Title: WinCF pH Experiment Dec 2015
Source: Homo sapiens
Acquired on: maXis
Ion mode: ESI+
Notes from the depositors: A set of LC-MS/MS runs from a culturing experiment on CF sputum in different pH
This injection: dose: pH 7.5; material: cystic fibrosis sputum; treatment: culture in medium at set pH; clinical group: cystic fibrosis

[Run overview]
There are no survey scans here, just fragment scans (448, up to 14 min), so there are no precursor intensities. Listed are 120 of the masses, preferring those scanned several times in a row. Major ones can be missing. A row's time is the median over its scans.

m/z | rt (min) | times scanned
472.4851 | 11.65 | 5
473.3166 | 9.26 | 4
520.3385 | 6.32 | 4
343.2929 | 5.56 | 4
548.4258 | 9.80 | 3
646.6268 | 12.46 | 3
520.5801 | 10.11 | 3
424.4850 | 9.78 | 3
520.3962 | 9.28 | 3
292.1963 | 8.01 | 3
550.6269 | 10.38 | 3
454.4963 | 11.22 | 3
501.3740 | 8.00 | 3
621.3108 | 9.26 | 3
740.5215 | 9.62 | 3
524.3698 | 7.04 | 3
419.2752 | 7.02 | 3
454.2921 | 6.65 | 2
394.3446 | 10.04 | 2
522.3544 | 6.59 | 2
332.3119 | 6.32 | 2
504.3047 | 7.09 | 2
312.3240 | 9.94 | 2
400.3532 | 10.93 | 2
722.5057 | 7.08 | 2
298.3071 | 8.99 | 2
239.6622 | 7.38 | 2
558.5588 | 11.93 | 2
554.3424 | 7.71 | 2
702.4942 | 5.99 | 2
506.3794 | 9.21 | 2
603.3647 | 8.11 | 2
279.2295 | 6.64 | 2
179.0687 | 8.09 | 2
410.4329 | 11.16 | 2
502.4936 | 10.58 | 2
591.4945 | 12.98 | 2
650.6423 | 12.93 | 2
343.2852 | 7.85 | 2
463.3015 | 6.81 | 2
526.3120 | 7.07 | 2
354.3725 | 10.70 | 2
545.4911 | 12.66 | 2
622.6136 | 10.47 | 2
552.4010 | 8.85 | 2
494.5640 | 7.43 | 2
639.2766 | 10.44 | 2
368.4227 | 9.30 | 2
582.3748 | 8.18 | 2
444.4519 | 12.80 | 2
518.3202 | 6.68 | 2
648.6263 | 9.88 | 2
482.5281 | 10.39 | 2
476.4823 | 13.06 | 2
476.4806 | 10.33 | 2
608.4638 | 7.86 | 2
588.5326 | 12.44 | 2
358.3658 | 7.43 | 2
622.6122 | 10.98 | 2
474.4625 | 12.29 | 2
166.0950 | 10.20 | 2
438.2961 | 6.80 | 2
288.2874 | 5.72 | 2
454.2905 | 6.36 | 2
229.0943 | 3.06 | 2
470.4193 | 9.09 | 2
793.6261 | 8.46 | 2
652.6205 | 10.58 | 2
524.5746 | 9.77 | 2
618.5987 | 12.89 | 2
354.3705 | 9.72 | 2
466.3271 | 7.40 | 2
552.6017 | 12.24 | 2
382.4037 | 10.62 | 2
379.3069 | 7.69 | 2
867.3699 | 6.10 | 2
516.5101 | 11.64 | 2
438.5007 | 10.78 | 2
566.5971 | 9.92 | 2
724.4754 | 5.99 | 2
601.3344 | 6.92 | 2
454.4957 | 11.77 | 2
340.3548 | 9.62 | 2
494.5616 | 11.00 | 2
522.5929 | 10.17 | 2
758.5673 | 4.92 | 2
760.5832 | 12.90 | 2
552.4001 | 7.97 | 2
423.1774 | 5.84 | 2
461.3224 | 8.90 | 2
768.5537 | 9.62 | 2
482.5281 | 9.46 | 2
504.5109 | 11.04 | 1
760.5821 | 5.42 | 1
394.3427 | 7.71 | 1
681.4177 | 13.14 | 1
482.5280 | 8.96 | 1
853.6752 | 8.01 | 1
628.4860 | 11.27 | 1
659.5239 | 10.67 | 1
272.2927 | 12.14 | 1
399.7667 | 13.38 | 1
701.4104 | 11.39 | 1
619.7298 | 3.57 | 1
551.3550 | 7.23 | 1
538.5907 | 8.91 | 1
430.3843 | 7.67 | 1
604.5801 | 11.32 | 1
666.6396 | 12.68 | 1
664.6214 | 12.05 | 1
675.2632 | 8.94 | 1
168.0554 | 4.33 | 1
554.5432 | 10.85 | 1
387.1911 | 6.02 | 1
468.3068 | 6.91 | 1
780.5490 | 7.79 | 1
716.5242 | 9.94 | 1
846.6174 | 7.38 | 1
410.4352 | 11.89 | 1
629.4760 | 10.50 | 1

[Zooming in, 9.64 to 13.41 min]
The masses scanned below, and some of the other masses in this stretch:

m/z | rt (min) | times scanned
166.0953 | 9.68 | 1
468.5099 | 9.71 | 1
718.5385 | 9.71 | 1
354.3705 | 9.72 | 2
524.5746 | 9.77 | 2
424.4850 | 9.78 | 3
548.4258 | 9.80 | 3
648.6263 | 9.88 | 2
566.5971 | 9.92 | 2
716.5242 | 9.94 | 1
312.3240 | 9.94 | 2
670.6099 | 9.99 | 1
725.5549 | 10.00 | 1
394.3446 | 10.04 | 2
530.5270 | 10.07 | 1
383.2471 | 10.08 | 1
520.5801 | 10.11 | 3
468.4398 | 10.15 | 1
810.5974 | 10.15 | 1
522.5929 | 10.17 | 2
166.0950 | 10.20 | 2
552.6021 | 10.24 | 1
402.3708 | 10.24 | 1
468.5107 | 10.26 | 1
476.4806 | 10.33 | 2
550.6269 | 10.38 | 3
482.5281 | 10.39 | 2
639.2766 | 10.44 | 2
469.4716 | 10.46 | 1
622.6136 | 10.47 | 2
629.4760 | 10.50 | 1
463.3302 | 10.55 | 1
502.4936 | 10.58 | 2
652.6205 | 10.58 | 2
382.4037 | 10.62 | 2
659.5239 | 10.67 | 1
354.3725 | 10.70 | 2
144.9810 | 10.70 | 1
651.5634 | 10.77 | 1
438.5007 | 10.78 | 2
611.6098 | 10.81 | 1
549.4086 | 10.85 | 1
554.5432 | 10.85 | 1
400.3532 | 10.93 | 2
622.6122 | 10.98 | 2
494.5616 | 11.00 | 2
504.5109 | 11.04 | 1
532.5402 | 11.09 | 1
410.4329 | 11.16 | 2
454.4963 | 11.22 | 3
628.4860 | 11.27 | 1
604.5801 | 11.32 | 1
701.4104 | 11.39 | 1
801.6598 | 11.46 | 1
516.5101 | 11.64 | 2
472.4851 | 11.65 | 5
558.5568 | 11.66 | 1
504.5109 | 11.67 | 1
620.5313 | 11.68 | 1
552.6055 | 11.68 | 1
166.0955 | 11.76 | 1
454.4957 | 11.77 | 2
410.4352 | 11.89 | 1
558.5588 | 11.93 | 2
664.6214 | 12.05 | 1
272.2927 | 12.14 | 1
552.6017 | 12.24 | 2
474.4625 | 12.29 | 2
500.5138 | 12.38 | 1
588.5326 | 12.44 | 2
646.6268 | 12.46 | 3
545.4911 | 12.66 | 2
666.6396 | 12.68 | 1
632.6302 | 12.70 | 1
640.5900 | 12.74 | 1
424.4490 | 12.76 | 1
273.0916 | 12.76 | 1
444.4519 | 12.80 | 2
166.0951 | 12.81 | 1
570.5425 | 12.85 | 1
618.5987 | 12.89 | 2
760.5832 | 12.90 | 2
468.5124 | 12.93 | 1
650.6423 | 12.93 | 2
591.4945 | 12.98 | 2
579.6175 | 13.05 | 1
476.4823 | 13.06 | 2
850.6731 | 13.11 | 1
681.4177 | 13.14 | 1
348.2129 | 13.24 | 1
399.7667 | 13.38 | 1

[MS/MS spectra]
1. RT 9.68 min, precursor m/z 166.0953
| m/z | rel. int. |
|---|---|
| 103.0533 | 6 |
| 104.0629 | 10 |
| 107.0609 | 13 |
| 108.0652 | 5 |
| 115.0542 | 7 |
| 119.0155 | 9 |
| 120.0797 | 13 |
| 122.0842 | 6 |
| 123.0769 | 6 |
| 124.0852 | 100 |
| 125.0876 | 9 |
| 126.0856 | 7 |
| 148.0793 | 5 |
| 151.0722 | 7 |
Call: Ion formula probably C8H12N3O+. A better scan would help confirm this. Some main peaks are unassigned, so the spectrum may be mixed.

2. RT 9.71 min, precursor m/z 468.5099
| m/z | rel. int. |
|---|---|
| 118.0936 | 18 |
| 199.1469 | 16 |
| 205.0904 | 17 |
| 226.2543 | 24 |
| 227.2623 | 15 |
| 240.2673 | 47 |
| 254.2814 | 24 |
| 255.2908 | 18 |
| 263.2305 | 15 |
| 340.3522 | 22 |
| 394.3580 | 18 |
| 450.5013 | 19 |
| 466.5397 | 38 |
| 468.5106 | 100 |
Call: Neutral losses: H2O to 450.5013.

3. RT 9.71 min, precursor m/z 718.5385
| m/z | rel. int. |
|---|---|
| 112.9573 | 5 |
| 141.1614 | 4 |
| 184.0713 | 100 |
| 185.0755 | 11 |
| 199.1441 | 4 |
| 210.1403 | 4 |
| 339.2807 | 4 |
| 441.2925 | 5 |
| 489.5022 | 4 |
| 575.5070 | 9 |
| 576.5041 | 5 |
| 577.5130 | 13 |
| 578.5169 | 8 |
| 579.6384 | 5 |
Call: Ion formula probably C39H77NO8P+. A better scan would help confirm this.
Fragment ions:
  184.0713 = C5H15NO4P+
  489.5022 = C34H65O+
  577.5130 = C37H69O4+

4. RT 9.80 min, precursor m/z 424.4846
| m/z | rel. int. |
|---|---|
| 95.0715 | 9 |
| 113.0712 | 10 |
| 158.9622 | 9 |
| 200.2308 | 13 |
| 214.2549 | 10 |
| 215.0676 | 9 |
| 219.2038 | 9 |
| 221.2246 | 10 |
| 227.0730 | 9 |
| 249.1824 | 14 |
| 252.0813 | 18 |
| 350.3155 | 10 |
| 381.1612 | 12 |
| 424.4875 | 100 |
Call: Ion formula probably C29H62N+. A better scan would help confirm this.

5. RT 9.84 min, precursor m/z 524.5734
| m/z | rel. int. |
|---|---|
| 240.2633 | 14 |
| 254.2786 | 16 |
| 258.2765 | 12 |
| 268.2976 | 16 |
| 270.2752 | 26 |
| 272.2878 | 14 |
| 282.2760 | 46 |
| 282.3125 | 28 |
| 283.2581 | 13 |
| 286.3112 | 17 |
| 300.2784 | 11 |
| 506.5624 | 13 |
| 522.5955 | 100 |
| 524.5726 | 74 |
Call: Ion formula probably C35H74NO+. Some main peaks are unassigned, so the spectrum may be mixed.

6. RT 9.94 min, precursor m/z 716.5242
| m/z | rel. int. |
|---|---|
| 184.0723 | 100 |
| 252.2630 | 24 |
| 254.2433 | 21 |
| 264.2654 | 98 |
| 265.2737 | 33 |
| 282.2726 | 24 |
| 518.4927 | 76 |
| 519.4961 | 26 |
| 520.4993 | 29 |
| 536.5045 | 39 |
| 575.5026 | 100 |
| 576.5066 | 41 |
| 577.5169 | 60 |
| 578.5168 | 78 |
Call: Ion formula probably C39H75NO8P+. A better scan would help confirm this.
Fragment ions:
  184.0723 = C5H15NO4P+
  518.4927 = C34H64NO2+
  536.5045 = C34H66NO3+
  575.5026 = C37H67O4+
  577.5169 = C37H69O4+

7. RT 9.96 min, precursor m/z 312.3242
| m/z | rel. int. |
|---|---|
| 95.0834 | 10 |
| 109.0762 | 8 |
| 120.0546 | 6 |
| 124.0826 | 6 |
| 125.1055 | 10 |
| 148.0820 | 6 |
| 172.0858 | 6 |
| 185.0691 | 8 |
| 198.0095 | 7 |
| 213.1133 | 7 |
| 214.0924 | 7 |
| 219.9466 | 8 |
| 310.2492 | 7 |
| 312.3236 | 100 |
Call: Ion formula probably C20H42NO+. A better scan would help confirm this.

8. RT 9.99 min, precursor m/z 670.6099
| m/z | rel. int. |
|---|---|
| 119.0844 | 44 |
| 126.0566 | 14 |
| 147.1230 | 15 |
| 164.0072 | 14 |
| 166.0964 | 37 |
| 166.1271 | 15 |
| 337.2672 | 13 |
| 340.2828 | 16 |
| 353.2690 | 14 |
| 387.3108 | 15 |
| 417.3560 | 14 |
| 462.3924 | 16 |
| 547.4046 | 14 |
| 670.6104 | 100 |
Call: Ion formula probably C42H81NNaO3+. Another ion of the same compound would help confirm this.

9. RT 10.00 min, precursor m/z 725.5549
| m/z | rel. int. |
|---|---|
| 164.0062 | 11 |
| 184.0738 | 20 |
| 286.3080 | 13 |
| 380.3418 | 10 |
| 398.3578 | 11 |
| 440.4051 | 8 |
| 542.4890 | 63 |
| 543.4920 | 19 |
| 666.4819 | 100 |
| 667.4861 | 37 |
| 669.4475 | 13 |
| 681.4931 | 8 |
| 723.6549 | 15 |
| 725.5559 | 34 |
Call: A weak lead: SM 36:4;O2, C41H77N2O6P, [M+H]+.
Fragment ions:
  286.3080 = C18H40NO+
  440.4051 = C27H54NO3+
  542.4890 = C36H64NO2+
  666.4819 = C38H69NO6P+ loss of C3H9N
  681.4931 = C38H70N2O6P+ loss of C3H8
  725.5559 = C41H78N2O6P+ (precursor)

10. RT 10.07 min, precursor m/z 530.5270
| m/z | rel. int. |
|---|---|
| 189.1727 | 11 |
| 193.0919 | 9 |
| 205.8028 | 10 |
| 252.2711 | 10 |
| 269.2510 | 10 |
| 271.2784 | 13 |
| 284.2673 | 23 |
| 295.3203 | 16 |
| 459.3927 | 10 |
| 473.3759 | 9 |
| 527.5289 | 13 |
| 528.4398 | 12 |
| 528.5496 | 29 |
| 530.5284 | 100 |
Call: No annotation.

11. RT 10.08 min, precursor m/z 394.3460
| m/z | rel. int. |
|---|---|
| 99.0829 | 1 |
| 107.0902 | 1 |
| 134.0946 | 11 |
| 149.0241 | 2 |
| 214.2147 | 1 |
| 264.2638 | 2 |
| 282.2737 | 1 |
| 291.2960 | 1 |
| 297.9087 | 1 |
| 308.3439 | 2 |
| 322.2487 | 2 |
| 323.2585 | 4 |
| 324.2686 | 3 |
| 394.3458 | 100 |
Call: Ion formula probably C28H44N+. A better scan would help confirm this.

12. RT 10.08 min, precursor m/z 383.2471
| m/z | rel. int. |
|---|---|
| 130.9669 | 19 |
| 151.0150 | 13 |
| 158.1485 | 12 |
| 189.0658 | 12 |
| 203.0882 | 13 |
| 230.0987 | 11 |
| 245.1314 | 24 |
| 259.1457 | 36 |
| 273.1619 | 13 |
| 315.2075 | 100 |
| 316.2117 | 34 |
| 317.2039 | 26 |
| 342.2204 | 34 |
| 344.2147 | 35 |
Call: Ion formula probably C27H31N2+. A better scan would help confirm this.
Fragment ions:
  245.1314 = C19H17+
  259.1457 = C20H19+
  273.1619 = C21H21+
  315.2075 = C24H27+ loss of C3H4N2
  342.2204 = C25H28N+ loss of C2H3N

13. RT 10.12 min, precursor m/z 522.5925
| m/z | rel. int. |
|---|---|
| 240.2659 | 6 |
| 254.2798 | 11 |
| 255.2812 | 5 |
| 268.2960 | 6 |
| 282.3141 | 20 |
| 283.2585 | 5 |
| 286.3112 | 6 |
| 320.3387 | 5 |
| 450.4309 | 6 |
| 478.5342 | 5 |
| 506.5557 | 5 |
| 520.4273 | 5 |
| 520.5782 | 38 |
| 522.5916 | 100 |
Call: Ion formula probably C36H76N+.

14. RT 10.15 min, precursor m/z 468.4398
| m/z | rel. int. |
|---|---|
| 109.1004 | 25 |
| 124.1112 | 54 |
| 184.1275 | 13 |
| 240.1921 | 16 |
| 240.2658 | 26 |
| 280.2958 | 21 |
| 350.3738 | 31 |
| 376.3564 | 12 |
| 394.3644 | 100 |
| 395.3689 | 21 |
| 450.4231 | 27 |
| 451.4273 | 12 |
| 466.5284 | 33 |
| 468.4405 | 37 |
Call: Ion formula probably C29H58NO3+.

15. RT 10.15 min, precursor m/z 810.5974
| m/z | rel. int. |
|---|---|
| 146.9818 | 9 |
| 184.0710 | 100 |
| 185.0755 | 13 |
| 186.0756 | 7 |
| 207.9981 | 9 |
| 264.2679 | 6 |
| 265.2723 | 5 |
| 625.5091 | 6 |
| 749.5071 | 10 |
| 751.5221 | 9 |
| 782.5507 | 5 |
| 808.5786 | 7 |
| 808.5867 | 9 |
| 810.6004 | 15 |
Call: Composition C46H85NO8P+; not identified further. Likely class: Glycerophospholipids.
Fragment ions:
  264.2679 = C18H34N+
  751.5221 = C43H76O8P+ loss of C3H9N
  810.6004 = C46H85NO8P+ (precursor)

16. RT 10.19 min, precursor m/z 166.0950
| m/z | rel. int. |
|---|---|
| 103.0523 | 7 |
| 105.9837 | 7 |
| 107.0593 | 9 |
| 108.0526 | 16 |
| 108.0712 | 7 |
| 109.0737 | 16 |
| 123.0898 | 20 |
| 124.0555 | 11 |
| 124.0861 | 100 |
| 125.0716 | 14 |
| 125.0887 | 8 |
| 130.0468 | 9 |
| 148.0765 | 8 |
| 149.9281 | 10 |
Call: Neutral losses: C2H2O to 124.0861, HNCO to 123.0898.

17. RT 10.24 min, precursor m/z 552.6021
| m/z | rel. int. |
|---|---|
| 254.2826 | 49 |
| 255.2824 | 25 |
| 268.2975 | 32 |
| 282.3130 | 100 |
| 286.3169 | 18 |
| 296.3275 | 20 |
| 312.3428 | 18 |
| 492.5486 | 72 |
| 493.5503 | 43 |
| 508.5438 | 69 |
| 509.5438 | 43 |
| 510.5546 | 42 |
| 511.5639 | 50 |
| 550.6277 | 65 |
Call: Candidate ion formulas, none certain: C37H78NO+, score 0.26. Neutral losses: C3H6 to 510.5546.

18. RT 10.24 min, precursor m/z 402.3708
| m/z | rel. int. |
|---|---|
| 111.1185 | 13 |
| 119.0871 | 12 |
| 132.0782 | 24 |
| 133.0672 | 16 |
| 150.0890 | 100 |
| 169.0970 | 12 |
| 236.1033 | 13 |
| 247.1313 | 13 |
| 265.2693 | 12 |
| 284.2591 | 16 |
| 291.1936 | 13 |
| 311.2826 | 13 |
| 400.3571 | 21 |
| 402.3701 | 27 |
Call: Ion formula probably C27H48NO+. A better scan would help confirm this. Some main peaks are unassigned, so the spectrum may be mixed.

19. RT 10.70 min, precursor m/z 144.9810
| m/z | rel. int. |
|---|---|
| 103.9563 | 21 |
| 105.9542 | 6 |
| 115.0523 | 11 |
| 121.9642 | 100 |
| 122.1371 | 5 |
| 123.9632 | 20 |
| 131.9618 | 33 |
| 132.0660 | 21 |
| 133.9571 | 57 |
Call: Reads as inorganic or metal-containing ion.

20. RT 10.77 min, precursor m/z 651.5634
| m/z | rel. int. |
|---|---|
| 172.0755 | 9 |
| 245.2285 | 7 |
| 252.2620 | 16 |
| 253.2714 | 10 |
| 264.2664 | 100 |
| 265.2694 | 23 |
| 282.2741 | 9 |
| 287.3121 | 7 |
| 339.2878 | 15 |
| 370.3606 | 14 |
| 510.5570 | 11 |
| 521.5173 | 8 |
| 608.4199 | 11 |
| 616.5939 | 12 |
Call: Composition C42H76NaO3+; not identified further. Another ion of the same compound would help confirm this. Some main peaks are unassigned, so the spectrum may be mixed.

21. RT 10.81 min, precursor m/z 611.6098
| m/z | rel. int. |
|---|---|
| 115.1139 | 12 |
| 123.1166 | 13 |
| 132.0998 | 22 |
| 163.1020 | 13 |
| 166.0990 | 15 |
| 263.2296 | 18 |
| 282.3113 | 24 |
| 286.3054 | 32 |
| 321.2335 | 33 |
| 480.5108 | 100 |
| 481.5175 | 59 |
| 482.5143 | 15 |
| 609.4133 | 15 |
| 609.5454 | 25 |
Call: Small ions: 123.1166 C9H15+.

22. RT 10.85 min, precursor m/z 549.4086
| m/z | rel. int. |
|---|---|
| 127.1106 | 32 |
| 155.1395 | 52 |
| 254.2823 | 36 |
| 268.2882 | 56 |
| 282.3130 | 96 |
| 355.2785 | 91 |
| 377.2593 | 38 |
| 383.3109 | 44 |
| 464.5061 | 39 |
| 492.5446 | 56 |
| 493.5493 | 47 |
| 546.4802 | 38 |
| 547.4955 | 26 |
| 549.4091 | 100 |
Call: Ion formula probably C31H58NaO6+. A better scan would help confirm this. Some main peaks are unassigned, so the spectrum may be mixed.

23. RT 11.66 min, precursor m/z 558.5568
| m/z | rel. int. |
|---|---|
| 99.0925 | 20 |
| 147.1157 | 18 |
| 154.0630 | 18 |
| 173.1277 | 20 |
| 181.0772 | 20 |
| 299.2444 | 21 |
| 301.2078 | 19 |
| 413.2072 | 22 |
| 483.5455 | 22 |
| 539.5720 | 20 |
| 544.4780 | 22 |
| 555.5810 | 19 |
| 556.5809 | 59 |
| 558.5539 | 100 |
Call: Small ions: 147.1157 C11H15+.

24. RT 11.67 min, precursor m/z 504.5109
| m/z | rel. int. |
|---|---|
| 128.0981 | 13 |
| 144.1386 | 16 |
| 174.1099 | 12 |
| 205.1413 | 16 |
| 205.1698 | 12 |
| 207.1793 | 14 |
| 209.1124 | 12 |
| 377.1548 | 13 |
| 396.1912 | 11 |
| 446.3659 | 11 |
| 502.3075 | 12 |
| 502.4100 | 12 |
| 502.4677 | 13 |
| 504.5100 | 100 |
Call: Ion formula probably C32H67NNaO+. Another ion of the same compound would help confirm this.

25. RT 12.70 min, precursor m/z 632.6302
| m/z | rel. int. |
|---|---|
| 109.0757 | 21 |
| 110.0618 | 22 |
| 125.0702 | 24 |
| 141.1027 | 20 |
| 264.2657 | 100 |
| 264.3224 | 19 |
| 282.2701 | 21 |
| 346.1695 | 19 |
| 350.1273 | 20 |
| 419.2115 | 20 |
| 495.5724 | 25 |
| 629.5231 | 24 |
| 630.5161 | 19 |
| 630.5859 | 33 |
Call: Lipid: Cer 18:1;O2/24:0 (C42H83NO3, [M+H-H2O]+).
Fragment ions:
  264.2657 = C18H34N+

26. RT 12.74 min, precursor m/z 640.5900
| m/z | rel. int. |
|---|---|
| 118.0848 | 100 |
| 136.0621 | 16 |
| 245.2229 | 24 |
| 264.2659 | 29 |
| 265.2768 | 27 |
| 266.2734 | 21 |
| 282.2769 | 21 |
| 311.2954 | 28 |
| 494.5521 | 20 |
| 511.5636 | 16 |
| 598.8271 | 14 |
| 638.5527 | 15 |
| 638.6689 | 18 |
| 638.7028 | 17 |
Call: Small ions: 118.0848 C5H12NO2+.

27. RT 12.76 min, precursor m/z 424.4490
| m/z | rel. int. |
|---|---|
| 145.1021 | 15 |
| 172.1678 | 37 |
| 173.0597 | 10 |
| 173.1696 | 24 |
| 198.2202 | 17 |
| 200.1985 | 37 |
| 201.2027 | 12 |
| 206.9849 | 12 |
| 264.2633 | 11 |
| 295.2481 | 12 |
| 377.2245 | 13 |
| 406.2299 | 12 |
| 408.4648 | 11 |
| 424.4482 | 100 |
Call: Ion formula probably C28H58NO+.

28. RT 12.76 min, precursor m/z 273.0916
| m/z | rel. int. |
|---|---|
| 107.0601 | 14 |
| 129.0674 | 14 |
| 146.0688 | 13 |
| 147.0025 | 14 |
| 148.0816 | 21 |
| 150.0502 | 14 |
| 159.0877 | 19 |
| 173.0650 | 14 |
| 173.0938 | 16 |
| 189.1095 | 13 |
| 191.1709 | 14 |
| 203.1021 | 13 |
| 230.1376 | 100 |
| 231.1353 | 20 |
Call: Unassigned.

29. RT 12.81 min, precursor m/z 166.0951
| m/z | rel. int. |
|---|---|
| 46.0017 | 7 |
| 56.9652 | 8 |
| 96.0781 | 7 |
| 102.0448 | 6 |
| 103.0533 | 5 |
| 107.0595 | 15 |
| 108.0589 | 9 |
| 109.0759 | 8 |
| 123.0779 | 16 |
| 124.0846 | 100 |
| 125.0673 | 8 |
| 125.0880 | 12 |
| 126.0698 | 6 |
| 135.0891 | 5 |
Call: Neutral losses: C2H2O to 124.0846. Small ions: 107.0595 C6H7N2+.

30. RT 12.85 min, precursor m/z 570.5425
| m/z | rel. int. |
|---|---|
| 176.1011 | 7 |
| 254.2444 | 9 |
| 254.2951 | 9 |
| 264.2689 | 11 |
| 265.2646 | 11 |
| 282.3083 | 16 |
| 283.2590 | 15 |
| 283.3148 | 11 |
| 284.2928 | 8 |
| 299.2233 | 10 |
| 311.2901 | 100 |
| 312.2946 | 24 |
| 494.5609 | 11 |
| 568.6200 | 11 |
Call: Ion formula probably C35H72NO4+. Some main peaks are unassigned, so the spectrum may be mixed.

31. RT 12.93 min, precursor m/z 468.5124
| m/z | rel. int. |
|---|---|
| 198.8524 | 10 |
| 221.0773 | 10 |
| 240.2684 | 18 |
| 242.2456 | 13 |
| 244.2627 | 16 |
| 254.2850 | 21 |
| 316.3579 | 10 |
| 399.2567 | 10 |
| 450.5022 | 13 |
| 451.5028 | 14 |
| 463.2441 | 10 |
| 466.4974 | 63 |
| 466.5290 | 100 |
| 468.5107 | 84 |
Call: Ion formula probably C31H66NO+. A better scan would help confirm this.

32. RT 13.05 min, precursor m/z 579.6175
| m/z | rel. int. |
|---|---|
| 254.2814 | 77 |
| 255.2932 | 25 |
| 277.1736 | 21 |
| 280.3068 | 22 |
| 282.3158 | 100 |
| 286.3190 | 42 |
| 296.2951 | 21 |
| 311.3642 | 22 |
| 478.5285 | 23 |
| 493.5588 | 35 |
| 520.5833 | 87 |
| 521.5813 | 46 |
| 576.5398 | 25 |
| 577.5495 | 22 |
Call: Candidate ion formulas, none certain: C38H79N2O+, score 0.24.

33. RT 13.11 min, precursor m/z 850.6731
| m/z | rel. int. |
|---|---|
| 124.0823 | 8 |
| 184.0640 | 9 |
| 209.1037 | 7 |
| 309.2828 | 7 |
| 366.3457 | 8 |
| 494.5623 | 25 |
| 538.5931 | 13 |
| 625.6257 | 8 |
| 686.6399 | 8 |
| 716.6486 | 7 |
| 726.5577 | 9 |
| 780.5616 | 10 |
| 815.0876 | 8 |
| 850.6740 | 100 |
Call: Ion formula probably C48H93NNaO9+. Another ion of the same compound would help confirm this.

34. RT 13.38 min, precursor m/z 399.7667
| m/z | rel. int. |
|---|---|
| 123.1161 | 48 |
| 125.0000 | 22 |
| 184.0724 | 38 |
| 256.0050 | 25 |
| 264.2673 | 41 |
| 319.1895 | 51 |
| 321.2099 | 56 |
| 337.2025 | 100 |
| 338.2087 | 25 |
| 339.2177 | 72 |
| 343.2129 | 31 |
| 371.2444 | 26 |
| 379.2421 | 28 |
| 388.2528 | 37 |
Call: Small ions: 123.1161 C9H15+.

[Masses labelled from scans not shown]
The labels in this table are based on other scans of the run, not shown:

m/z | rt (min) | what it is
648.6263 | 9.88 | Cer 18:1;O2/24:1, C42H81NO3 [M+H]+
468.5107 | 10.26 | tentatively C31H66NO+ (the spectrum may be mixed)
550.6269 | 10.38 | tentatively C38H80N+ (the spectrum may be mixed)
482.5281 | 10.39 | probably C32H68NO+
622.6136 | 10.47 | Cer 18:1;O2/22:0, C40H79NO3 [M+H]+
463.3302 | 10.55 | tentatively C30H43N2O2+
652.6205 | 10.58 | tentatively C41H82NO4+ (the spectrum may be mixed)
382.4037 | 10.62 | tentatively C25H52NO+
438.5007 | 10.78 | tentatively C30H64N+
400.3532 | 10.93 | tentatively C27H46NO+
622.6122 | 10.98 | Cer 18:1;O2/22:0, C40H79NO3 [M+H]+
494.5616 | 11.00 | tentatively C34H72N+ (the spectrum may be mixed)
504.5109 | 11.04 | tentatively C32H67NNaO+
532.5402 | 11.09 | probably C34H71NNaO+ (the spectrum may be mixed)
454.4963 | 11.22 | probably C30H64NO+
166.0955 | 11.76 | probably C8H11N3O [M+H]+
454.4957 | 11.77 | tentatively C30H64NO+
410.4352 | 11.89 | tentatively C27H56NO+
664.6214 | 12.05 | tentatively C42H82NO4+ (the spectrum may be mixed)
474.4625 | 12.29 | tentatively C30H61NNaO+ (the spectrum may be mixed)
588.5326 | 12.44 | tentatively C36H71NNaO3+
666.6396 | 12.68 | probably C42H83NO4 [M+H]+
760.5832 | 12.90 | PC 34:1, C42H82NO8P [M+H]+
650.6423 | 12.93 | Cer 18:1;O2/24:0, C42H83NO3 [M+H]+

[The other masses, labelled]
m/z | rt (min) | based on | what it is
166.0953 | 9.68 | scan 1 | tentatively C8H12N3O+ (the spectrum may be mixed)
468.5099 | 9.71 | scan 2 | unassigned
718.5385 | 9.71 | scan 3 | tentatively C39H77NO8P+
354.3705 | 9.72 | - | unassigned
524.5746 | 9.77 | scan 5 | tentatively C35H74NO+ (the spectrum may be mixed)
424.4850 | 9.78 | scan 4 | tentatively C29H62N+
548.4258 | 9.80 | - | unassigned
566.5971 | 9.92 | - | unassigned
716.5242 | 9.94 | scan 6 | tentatively C39H75NO8P+
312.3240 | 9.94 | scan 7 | tentatively C20H42NO+
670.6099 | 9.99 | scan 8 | tentatively C42H81NNaO3+
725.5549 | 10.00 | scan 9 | tentatively SM 36:4;O2, C41H77N2O6P [M+H]+
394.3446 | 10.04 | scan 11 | tentatively C28H44N+
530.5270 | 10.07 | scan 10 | unassigned
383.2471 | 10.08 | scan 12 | tentatively C27H31N2+
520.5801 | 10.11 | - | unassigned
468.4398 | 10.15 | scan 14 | tentatively C29H58NO3+
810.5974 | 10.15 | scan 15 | C46H85NO8P+
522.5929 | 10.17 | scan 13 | tentatively C36H76N+
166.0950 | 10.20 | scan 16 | unassigned
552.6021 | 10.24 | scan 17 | unassigned
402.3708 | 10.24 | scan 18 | tentatively C27H48NO+ (the spectrum may be mixed)
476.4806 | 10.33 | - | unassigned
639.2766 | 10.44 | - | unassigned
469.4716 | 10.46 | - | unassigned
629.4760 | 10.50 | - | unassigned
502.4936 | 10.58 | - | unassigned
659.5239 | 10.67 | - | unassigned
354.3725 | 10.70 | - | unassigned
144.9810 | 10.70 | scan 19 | probably an inorganic or metal-containing ion
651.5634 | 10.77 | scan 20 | probably C42H76NaO3+ (the spectrum may be mixed)
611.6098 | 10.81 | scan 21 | unassigned
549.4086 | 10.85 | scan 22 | tentatively C31H58NaO6+ (the spectrum may be mixed)
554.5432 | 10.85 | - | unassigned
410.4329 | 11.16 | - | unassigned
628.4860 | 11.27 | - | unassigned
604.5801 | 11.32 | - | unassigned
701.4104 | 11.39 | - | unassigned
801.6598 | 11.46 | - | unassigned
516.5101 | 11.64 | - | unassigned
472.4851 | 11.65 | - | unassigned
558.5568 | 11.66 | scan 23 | unassigned
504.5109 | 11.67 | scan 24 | tentatively C32H67NNaO+
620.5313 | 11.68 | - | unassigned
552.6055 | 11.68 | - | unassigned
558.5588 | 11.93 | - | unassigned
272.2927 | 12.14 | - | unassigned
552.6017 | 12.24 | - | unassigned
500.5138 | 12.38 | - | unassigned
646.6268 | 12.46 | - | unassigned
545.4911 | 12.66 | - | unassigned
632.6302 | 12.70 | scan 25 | Cer 18:1;O2/24:0, C42H83NO3 [M+H-H2O]+
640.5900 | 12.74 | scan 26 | unassigned
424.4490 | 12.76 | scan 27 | tentatively C28H58NO+
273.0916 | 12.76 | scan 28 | unassigned
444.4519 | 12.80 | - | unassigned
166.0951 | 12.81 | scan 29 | unassigned
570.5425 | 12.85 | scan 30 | tentatively C35H72NO4+ (the spectrum may be mixed)
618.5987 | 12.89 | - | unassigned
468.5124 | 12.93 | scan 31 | tentatively C31H66NO+
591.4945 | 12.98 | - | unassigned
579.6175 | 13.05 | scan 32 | unassigned
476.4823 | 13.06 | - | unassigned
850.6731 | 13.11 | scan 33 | tentatively C48H93NNaO9+
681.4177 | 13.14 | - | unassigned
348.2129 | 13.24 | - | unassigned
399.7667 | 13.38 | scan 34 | unassigned